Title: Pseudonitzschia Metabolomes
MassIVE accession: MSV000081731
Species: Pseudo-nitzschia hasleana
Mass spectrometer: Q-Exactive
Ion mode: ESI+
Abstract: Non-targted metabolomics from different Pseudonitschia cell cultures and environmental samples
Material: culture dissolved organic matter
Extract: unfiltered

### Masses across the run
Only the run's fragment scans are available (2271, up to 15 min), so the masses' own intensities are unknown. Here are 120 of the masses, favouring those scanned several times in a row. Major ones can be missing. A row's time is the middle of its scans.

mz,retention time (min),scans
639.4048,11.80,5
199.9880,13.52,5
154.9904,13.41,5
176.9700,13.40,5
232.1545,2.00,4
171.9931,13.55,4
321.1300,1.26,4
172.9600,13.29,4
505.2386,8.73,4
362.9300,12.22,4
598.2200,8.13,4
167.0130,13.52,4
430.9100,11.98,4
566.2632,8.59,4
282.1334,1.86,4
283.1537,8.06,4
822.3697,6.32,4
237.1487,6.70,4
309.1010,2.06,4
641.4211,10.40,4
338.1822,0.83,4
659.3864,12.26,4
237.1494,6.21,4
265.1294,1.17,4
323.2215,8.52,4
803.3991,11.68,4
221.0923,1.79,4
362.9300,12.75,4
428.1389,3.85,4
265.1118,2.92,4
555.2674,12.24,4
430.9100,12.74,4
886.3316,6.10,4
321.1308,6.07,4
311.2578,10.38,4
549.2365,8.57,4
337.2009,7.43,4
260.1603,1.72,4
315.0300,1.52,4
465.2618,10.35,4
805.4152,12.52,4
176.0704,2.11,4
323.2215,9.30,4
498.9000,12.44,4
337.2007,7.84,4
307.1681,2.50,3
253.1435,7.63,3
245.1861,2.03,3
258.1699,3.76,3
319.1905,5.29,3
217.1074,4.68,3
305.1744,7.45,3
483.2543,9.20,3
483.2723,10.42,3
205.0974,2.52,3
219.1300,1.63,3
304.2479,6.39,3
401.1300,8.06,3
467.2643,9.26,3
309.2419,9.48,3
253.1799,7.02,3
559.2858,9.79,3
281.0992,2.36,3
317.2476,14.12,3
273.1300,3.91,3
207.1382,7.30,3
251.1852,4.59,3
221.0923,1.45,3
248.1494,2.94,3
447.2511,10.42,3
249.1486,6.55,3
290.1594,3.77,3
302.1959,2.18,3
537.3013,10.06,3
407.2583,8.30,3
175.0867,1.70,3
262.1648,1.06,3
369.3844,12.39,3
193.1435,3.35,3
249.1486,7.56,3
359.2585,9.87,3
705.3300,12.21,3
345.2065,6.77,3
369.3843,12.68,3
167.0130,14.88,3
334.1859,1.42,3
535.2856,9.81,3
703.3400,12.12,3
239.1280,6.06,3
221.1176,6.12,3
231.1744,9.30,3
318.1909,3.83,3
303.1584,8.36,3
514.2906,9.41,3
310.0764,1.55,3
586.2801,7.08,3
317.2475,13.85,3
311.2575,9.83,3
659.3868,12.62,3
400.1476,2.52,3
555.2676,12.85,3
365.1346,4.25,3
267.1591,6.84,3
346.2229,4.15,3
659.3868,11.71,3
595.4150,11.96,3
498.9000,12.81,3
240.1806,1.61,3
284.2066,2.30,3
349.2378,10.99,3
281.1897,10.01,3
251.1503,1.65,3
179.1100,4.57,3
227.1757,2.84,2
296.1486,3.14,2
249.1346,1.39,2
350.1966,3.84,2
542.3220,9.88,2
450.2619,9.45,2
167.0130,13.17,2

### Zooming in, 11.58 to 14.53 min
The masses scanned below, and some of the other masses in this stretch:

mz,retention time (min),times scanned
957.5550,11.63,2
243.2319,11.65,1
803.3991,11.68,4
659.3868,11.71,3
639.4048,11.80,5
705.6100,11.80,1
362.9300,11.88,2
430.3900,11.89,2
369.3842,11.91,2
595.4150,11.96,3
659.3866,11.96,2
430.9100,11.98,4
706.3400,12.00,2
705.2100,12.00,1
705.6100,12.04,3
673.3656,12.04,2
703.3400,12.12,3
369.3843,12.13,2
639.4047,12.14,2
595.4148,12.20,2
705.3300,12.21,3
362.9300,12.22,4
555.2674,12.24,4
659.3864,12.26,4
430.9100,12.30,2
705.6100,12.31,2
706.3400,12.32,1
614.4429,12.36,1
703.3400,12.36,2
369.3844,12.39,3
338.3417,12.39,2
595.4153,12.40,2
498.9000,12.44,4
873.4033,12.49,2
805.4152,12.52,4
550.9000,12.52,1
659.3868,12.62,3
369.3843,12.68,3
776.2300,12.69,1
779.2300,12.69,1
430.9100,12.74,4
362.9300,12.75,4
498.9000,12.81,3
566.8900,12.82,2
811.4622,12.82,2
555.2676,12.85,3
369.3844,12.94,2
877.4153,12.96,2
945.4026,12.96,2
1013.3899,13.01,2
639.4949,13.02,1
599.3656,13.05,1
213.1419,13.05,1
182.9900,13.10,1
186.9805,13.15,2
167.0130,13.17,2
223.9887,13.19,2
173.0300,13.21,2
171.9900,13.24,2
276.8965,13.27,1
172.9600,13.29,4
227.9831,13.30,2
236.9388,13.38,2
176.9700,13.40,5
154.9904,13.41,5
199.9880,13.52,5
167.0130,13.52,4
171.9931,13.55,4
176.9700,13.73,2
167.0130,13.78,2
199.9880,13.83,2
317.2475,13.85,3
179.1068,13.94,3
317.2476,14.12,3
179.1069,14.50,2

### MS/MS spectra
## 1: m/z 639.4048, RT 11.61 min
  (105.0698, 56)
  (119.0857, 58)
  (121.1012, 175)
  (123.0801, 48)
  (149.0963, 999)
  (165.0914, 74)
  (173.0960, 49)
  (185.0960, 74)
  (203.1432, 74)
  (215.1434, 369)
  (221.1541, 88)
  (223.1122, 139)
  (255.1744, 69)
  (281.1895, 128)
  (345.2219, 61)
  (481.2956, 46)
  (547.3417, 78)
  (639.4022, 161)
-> Ion formula probably C42H55O5+.
Peak assignments: 105.0698 C8H9+; 119.0857 C9H11+; 121.1012 C9H13+; 123.0801 C8H11O+; 149.0963 C10H13O+; 165.0914 C10H13O2+; 173.0960 C12H13O+; 185.0960 C13H13O+; 203.1432 C14H19O+; 215.1434 C15H19O+; 221.1541 C14H21O2+; 223.1122 C16H15O+; 255.1744 C18H23O+; 281.1895 C20H25O+; 345.2219 C25H29O+; 481.2956 C30H41O5+; 547.3417 C35H47O5+ (loss of C7H8); 639.4022 precursor

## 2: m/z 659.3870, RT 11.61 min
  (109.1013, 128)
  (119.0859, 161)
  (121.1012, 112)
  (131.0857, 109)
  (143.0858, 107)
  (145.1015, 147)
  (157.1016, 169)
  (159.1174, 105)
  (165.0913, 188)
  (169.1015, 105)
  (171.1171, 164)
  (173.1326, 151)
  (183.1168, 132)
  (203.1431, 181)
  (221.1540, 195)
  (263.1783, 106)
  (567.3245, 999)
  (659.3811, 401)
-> Low-mass fragments fit 173.1326 C13H17+, 171.1171 C13H15+, 169.1015 C13H13+, 165.0913 C10H13O2+, 159.1174 C12H15+, 157.1016 C12H13+, 145.1015 C11H13+, 143.0858 C11H11+, 131.0857 C10H11+, 121.1012 C9H13+, 119.0859 C9H11+, 109.1013 C8H13+. Ranked ion formulas (unconfirmed): C31H55N4O11+, score 0.21; C41H56O5P+, score 0.15. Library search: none.

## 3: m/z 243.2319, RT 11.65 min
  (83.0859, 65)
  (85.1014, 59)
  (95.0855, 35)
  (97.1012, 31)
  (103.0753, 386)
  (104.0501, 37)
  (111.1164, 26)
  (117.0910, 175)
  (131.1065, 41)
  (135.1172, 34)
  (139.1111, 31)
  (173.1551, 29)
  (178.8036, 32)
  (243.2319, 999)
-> [M+H]+ of C15H30O2; a weak lead is Methyl tetradecanoate, CCCCCCCCCCCCCC(=O)OC or something close to it. Likely class: Fatty Acyls.
Peak assignments: 83.0859 C6H11+; 85.1014 C6H13+; 95.0855 C7H11+; 97.1012 C7H13+; 103.0753 C5H11O2+; 111.1164 C8H15+; 117.0910 C6H13O2+; 131.1065 C7H15O2+; 243.2319 precursor

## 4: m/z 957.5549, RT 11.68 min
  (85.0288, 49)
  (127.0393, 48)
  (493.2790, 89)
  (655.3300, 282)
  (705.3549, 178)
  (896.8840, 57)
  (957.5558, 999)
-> Low-mass fragments fit 127.0393 C6H7O3+, 85.0288 C4H5O2+. No formula scored well. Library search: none.

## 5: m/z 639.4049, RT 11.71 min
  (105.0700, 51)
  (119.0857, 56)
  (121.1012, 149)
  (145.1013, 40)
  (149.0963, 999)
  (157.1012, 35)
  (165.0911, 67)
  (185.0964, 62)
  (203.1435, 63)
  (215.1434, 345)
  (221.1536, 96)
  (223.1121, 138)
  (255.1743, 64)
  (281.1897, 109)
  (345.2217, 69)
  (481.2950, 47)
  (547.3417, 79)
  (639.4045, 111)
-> Ion formula probably C42H55O5+.
Peak assignments: 105.0700 C8H9+; 119.0857 C9H11+; 121.1012 C9H13+; 149.0963 C10H13O+; 165.0911 C10H13O2+; 185.0964 C13H13O+; 203.1435 C14H19O+; 215.1434 C15H19O+; 221.1536 C14H21O2+; 223.1121 C16H15O+; 255.1743 C18H23O+; 281.1897 C20H25O+; 345.2217 C25H29O+; 481.2950 C30H41O5+; 547.3417 C35H47O5+ (loss of C7H8); 639.4045 precursor

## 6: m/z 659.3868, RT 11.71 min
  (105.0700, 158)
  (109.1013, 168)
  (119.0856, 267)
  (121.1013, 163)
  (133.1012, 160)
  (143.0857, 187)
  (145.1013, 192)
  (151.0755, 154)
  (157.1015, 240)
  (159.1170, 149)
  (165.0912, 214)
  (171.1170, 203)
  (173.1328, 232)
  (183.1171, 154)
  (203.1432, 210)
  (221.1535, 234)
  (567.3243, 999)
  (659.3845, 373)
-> Low-mass fragments fit 173.1328 C13H17+, 171.1170 C13H15+, 159.1170 C12H15+, 157.1015 C12H13+, 151.0755 C9H11O2+, 145.1013 C11H13+, 143.0857 C11H11+, 133.1012 C10H13+, 121.1013 C9H13+, 119.0856 C9H11+, 109.1013 C8H13+, 105.0700 C8H9+. Ranked ion formulas (unconfirmed): C31H55N4O11+, score 0.21; C41H56O5P+, score 0.18. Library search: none.

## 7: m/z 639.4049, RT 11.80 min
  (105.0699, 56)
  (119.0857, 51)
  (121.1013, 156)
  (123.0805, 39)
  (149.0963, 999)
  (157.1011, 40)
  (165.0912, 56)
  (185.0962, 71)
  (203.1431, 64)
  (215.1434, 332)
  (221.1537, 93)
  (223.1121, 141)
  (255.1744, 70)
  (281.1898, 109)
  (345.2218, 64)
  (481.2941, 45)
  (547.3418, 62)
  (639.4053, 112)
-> Ion formula probably C42H55O5+.
Peak assignments: 105.0699 C8H9+; 119.0857 C9H11+; 121.1013 C9H13+; 149.0963 C10H13O+; 165.0912 C10H13O2+; 185.0962 C13H13O+; 203.1431 C14H19O+; 215.1434 C15H19O+; 221.1537 C14H21O2+; 223.1121 C16H15O+; 255.1744 C18H23O+; 281.1898 C20H25O+; 345.2218 C25H29O+; 481.2941 C30H41O5+; 547.3418 C35H47O5+ (loss of C7H8); 639.4053 precursor

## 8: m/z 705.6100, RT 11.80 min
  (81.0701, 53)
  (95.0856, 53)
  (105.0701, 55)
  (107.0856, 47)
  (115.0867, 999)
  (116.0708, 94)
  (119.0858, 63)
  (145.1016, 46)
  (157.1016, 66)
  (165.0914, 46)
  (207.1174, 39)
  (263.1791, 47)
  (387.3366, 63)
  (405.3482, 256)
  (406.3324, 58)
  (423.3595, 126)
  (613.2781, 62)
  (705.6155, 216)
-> Low-mass fragments fit 157.1016 C12H13+, 119.0858 C9H11+, 116.0708 C5H10NO2+, 115.0867 C5H11N2O+, 105.0701 C8H9+, 95.0856 C7H11+, 81.0701 C6H9+. No formula scored well. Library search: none.

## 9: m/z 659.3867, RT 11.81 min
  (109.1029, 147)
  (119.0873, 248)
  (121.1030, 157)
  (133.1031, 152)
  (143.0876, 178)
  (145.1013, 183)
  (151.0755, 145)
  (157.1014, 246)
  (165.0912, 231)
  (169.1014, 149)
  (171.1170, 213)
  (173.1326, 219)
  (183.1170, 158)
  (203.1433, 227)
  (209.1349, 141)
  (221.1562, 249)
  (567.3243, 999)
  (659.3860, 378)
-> Low-mass fragments fit 173.1326 C13H17+, 171.1170 C13H15+, 169.1014 C13H13+, 157.1014 C12H13+, 151.0755 C9H11O2+, 145.1013 C11H13+. No formula scored well. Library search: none.

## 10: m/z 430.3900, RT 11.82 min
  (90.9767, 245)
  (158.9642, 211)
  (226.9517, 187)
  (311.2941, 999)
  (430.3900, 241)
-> Ranked ion formulas (unconfirmed): C25H52NO4+, score 0.27. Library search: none.

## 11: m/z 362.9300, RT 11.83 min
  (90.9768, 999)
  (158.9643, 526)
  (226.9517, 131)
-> Reads as salt cluster ion.

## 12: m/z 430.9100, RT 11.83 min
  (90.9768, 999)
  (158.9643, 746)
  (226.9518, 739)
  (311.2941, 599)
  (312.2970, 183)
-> Reads as salt cluster ion.

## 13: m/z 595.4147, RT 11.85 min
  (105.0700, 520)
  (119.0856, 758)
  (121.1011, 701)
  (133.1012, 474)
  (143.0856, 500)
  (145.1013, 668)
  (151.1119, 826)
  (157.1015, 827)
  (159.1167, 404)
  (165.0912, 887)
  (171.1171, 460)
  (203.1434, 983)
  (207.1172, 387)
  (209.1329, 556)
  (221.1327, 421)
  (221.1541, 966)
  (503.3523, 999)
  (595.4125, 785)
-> Low-mass fragments fit 171.1171 C13H15+, 159.1167 C12H15+, 157.1015 C12H13+, 151.1119 C10H15O+, 145.1013 C11H13+, 143.0856 C11H11+, 133.1012 C10H13+, 121.1011 C9H13+, 119.0856 C9H11+, 105.0700 C8H9+. No formula scored well. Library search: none.

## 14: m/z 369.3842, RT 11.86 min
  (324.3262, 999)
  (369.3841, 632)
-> [M+H]+ of C23H48N2O; a weak lead is Stearamidopropyl dimethylamine, CCCCCCCCCCCCCCCCCC(=O)NCCCN(C)C or something close to it. Likely class: Fatty Acyls.
Peak assignments: 324.3262 C21H42NO+ (loss of C2H7N); 369.3841 precursor

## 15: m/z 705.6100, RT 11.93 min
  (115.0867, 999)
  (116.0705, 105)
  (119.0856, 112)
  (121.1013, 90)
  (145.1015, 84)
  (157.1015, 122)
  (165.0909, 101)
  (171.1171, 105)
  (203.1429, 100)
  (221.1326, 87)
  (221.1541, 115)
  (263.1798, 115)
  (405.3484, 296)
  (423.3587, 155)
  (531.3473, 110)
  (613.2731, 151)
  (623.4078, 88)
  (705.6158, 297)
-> Low-mass fragments fit 171.1171 C13H15+, 157.1015 C12H13+, 145.1015 C11H13+, 121.1013 C9H13+, 119.0856 C9H11+, 116.0705 C5H10NO2+, 115.0867 C5H11N2O+. No formula scored well. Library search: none.

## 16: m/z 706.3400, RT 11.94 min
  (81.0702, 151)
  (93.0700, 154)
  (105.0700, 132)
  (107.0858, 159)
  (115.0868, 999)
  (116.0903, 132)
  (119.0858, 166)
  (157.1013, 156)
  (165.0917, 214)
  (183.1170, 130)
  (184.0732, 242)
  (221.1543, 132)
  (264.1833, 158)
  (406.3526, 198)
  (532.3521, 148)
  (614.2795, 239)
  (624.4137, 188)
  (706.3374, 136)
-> Low-mass fragments fit 165.0917 C10H13O2+, 157.1013 C12H13+, 119.0858 C9H11+, 115.0868 C5H11N2O+, 107.0858 C8H11+, 105.0700 C8H9+, 93.0700 C7H9+, 81.0702 C6H9+. No formula scored well. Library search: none.

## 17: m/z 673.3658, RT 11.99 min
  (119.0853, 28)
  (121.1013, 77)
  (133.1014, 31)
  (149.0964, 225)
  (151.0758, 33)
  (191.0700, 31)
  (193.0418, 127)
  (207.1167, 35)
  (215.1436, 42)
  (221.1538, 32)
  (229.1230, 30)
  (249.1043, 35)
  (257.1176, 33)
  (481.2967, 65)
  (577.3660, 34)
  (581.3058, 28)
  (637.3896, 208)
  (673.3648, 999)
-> Neutral losses: HCl to 637.3896. Low-mass fragments fit 151.0758 C9H11O2+, 149.0964 C10H13O+, 133.1014 C10H13+, 121.1013 C9H13+, 119.0853 C9H11+. No formula scored well. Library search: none.

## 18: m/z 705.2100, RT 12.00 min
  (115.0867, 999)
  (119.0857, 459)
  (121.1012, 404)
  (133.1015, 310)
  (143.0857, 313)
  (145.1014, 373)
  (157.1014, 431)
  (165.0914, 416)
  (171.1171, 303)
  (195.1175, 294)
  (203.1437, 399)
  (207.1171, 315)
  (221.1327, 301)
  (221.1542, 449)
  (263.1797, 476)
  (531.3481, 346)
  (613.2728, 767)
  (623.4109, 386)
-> Low-mass fragments fit 171.1171 C13H15+, 165.0914 C10H13O2+, 157.1014 C12H13+, 145.1014 C11H13+, 143.0857 C11H11+, 133.1015 C10H13+, 121.1012 C9H13+, 119.0857 C9H11+, 115.0867 C5H11N2O+. No formula scored well. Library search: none.

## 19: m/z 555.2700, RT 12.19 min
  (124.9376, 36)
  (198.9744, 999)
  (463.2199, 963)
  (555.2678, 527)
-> Ranked ion formulas (unconfirmed): C30H39N2O8+, score 0.25. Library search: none.

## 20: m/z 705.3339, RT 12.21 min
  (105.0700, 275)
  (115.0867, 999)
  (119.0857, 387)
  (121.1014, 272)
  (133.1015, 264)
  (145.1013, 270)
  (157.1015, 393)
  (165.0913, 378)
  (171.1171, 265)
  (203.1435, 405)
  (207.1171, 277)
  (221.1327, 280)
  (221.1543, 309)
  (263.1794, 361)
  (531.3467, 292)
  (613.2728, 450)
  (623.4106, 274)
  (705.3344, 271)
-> Low-mass fragments fit 171.1171 C13H15+, 165.0913 C10H13O2+, 157.1015 C12H13+, 145.1013 C11H13+, 133.1015 C10H13+, 121.1014 C9H13+, 119.0857 C9H11+, 115.0867 C5H11N2O+, 105.0700 C8H9+. No formula scored well. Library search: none.

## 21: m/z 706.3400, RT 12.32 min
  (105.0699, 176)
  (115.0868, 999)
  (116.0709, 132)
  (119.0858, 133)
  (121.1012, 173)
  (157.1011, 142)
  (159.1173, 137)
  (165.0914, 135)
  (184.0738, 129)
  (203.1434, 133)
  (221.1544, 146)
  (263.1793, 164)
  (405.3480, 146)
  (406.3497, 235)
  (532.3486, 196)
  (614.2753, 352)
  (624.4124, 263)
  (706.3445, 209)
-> Low-mass fragments fit 165.0914 C10H13O2+, 159.1173 C12H15+, 157.1011 C12H13+, 121.1012 C9H13+, 119.0858 C9H11+, 116.0709 C5H10NO2+, 115.0868 C5H11N2O+, 105.0699 C8H9+. No formula scored well. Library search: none.

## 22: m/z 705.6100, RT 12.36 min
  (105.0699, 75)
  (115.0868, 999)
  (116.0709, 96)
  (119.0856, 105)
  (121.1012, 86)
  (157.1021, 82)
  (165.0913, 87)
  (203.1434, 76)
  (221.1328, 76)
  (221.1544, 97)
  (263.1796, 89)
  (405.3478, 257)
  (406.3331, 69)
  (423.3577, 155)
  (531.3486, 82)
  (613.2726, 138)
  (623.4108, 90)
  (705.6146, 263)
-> Low-mass fragments fit 165.0913 C10H13O2+, 121.1012 C9H13+, 119.0856 C9H11+, 116.0709 C5H10NO2+, 115.0868 C5H11N2O+, 105.0699 C8H9+. No formula scored well. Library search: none.

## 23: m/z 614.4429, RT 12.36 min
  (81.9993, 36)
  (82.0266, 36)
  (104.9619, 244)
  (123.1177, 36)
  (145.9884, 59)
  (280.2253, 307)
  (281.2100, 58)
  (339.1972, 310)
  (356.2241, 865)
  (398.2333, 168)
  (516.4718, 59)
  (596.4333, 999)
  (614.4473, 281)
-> Ion formula probably C32H65NNaO6S+.
Structure candidates for C32H65NO6S [M+Na]+, most likely first: CC(C)CCCCCCCCCCCC(O)C(CS(=O)(=O)O)NC(=O)C(O)CCCCCCCCCCC(C)C: 0.19; something else: 0.81
Peak assignments: 104.9619 H2NaO3S+; 145.9884 C2H5NNaO3S+; 280.2253 C15H31NNaO2+; 281.2100 C15H30NaO3+; 339.1972 C17H32NaO3S+; 356.2241 C17H35NNaO3S+; 398.2333 C19H37NNaO4S+; 596.4333 C32H63NNaO5S+ (loss of H2O); 614.4473 precursor

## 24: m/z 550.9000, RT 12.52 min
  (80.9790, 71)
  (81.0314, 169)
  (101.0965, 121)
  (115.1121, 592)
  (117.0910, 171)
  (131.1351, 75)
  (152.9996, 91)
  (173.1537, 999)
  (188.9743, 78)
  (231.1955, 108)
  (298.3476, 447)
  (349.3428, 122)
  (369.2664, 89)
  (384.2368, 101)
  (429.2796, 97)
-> Low-mass fragments fit 173.1537 C10H21O2+, 117.0910 C6H13O2+, 115.1121 C7H15O+, 101.0965 C6H13O+. No formula scored well. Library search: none.

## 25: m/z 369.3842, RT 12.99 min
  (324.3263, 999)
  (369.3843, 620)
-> Likely Stearamidopropyl dimethylamine, CCCCCCCCCCCCCCCCCC(=O)NCCCN(C)C or a close isomer (C23H48N2O, [M+H]+). Likely class: Fatty Acyls.
Peak assignments: 324.3263 C21H42NO+ (loss of C2H7N); 369.3843 precursor

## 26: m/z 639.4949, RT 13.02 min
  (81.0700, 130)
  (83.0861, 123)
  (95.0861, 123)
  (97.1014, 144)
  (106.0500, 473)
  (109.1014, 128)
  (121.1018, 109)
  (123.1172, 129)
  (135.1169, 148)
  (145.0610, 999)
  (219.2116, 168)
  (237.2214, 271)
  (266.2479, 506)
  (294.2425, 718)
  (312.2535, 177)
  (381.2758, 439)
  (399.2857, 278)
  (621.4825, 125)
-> Likely formula C36H66N2O7 ([M+H]+, ion C36H67N2O7+). Likely class: Carboxylic acids and derivatives.
Peak assignments: 81.0700 C6H9+; 83.0861 C6H11+; 95.0861 C7H11+; 97.1014 C7H13+; 106.0500 C3H8NO3+; 109.1014 C8H13+; 121.1018 C9H13+; 123.1172 C9H15+; 135.1169 C10H15+; 145.0610 C5H9N2O3+; 219.2116 C16H27+; 237.2214 C16H29O+; 266.2479 C17H32NO+; 294.2425 C18H32NO2+; 312.2535 C18H34NO3+; 381.2758 C21H37N2O4+; 399.2857 C21H39N2O5+; 621.4825 C36H65N2O6+ (loss of H2O)

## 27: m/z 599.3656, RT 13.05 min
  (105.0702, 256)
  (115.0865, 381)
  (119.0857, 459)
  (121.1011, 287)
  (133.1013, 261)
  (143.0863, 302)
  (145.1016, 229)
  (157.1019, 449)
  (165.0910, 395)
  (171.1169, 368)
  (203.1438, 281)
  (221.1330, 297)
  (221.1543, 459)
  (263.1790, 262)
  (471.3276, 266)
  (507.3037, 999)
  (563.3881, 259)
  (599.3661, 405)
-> Neutral losses: HCl to 563.3881. Low-mass fragments fit 171.1169 C13H15+, 157.1019 C12H13+, 145.1016 C11H13+, 133.1013 C10H13+, 121.1011 C9H13+, 119.0857 C9H11+, 115.0865 C5H11N2O+, 105.0702 C8H9+. Ranked ion formulas (unconfirmed): C29H51N4O9+, score 0.37. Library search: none.

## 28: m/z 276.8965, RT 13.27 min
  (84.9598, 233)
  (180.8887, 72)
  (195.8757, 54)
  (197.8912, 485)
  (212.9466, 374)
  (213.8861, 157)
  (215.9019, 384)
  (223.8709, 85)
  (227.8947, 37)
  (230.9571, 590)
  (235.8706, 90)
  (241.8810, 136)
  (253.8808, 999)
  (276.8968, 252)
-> Reads as inorganic or metal-containing ion.

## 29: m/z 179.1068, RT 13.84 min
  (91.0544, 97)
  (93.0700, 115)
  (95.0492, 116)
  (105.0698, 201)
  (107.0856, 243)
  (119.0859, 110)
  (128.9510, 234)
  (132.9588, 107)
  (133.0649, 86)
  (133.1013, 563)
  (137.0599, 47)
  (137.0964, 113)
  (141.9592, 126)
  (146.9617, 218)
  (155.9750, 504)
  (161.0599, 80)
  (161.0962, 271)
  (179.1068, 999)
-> Likely formula C11H14O2 ([M+H]+, ion C11H15O2+).
Peak assignments: 91.0544 C7H7+ (loss of C4H8O2); 93.0700 C7H9+ (loss of C4H6O2); 95.0492 C6H7O+ (loss of C5H8O); 105.0698 C8H9+ (loss of C3H6O2); 107.0856 C8H11+ (loss of C3H4O2); 119.0859 C9H11+ (loss of C2H4O2); 133.0649 C9H9O+ (loss of C2H6O); 133.1013 C10H13+ (loss of CH2O2); 137.0599 C8H9O2+ (loss of C3H6); 137.0964 C9H13O+ (loss of C2H2O); 161.0962 C11H13O+ (loss of H2O); 179.1068 precursor

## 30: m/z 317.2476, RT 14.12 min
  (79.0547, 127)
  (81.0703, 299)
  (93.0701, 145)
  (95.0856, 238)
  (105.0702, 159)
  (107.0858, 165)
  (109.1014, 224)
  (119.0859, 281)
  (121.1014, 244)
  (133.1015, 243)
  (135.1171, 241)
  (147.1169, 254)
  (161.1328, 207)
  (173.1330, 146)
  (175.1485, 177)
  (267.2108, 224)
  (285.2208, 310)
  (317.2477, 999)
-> A weak lead: FA 20:5 methyl ester, C21H32O2, [M+H]+.
Peak assignments: 79.0547 C6H7+; 81.0703 C6H9+; 93.0701 C7H9+; 95.0856 C7H11+; 105.0702 C8H9+; 107.0858 C8H11+; 109.1014 C8H13+; 119.0859 C9H11+; 121.1014 C9H13+; 133.1015 C10H13+; 135.1171 C10H15+; 147.1169 C11H15+; 161.1328 C12H17+; 173.1330 C13H17+; 175.1485 C13H19+; 267.2108 C20H27+; 285.2208 C20H29O+ (loss of CH4O); 317.2477 precursor

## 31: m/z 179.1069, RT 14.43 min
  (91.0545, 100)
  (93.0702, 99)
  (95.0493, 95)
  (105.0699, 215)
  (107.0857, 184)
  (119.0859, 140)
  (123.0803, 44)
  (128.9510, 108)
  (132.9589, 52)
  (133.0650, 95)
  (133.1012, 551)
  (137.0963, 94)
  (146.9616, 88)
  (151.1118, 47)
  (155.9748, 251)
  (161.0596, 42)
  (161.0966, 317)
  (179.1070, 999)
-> Likely formula C11H14O2 ([M+H]+, ion C11H15O2+).
Structure candidates, most likely first: Loliolide, CC1(C)CC(O)CC2(C)OC(=O)C=C12 as [M+H-H2O]+: 0.19; 4a,7-dimethyl-6,8a-dihydro-5H-chromen-2-one, CC1=CC2OC(=O)C=CC2(C)CC1 as [M+H]+: 0.04; something else: 0.77
Peak assignments: 91.0545 C7H7+ (loss of C4H8O2); 93.0702 C7H9+ (loss of C4H6O2); 95.0493 C6H7O+ (loss of C5H8O); 105.0699 C8H9+ (loss of C3H6O2); 107.0857 C8H11+ (loss of C3H4O2); 119.0859 C9H11+ (loss of C2H4O2); 123.0803 C8H11O+ (loss of C3H4O); 133.0650 C9H9O+ (loss of C2H6O); 133.1012 C10H13+ (loss of CH2O2); 137.0963 C9H13O+ (loss of C2H2O); 151.1118 C10H15O+ (loss of CO); 161.0966 C11H13O+ (loss of H2O); 179.1070 precursor

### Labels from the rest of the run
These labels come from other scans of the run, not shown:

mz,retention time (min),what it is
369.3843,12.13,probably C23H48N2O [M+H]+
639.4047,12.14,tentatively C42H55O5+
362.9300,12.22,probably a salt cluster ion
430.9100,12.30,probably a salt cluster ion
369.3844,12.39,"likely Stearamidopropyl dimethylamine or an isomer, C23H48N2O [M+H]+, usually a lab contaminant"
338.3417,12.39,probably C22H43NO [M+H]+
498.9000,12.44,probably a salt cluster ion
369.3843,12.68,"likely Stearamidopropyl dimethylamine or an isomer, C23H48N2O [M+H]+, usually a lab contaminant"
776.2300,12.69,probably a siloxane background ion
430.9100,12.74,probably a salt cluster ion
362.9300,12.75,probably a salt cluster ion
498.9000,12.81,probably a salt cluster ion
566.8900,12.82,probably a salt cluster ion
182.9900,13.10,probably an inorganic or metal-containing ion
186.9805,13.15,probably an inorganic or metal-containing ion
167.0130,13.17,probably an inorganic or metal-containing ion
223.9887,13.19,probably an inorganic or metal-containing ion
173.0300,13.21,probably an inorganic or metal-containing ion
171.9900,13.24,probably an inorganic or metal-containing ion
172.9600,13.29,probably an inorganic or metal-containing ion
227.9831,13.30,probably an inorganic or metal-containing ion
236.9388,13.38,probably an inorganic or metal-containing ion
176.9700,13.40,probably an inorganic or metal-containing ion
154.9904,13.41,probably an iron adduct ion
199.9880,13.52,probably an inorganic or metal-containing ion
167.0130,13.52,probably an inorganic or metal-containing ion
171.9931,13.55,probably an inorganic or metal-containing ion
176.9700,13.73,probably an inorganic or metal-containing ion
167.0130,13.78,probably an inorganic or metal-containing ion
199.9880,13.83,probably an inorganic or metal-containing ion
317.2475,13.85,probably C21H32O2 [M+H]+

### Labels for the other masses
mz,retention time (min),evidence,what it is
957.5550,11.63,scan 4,unassigned
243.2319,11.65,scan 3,"tentatively Methyl tetradecanoate or an isomer, C15H30O2 [M+H]+"
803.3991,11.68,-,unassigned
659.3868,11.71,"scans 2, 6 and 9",unassigned
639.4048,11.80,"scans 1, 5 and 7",tentatively C42H55O5+
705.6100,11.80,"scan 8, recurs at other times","unassigned (perhaps background, or a peak's tail)"
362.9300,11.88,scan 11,probably a salt cluster ion
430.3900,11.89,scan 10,unassigned
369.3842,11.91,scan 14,"tentatively Stearamidopropyl dimethylamine or an isomer, C23H48N2O [M+H]+, usually a lab contaminant"
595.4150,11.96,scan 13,unassigned
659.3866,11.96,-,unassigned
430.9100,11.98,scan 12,probably a salt cluster ion
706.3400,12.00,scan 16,unassigned
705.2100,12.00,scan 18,unassigned
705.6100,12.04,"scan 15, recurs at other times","unassigned (perhaps background, or a peak's tail)"
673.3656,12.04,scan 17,unassigned
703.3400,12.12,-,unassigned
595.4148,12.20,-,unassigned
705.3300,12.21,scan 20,unassigned
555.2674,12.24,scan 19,unassigned
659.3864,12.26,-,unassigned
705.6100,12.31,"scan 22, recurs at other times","unassigned (perhaps background, or a peak's tail)"
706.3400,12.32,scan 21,unassigned
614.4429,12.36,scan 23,tentatively C32H65NNaO6S+
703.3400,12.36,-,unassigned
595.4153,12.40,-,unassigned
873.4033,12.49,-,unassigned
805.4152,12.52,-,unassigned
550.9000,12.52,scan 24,unassigned
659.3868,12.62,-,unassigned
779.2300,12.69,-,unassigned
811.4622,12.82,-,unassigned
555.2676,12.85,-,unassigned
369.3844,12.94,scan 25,"likely Stearamidopropyl dimethylamine or an isomer, C23H48N2O [M+H]+, usually a lab contaminant"
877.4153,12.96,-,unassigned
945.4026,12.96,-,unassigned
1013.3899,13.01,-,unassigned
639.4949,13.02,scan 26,probably C36H66N2O7 [M+H]+
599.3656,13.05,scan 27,unassigned
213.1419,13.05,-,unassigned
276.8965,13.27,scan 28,probably an inorganic or metal-containing ion
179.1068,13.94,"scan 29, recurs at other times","probably C11H14O2 [M+H]+ (perhaps background, or a peak's tail)"
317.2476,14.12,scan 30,"tentatively FA 20:5 methyl ester, C21H32O2 [M+H]+"
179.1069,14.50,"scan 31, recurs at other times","probably C11H14O2 [M+H]+ (perhaps background, or a peak's tail)"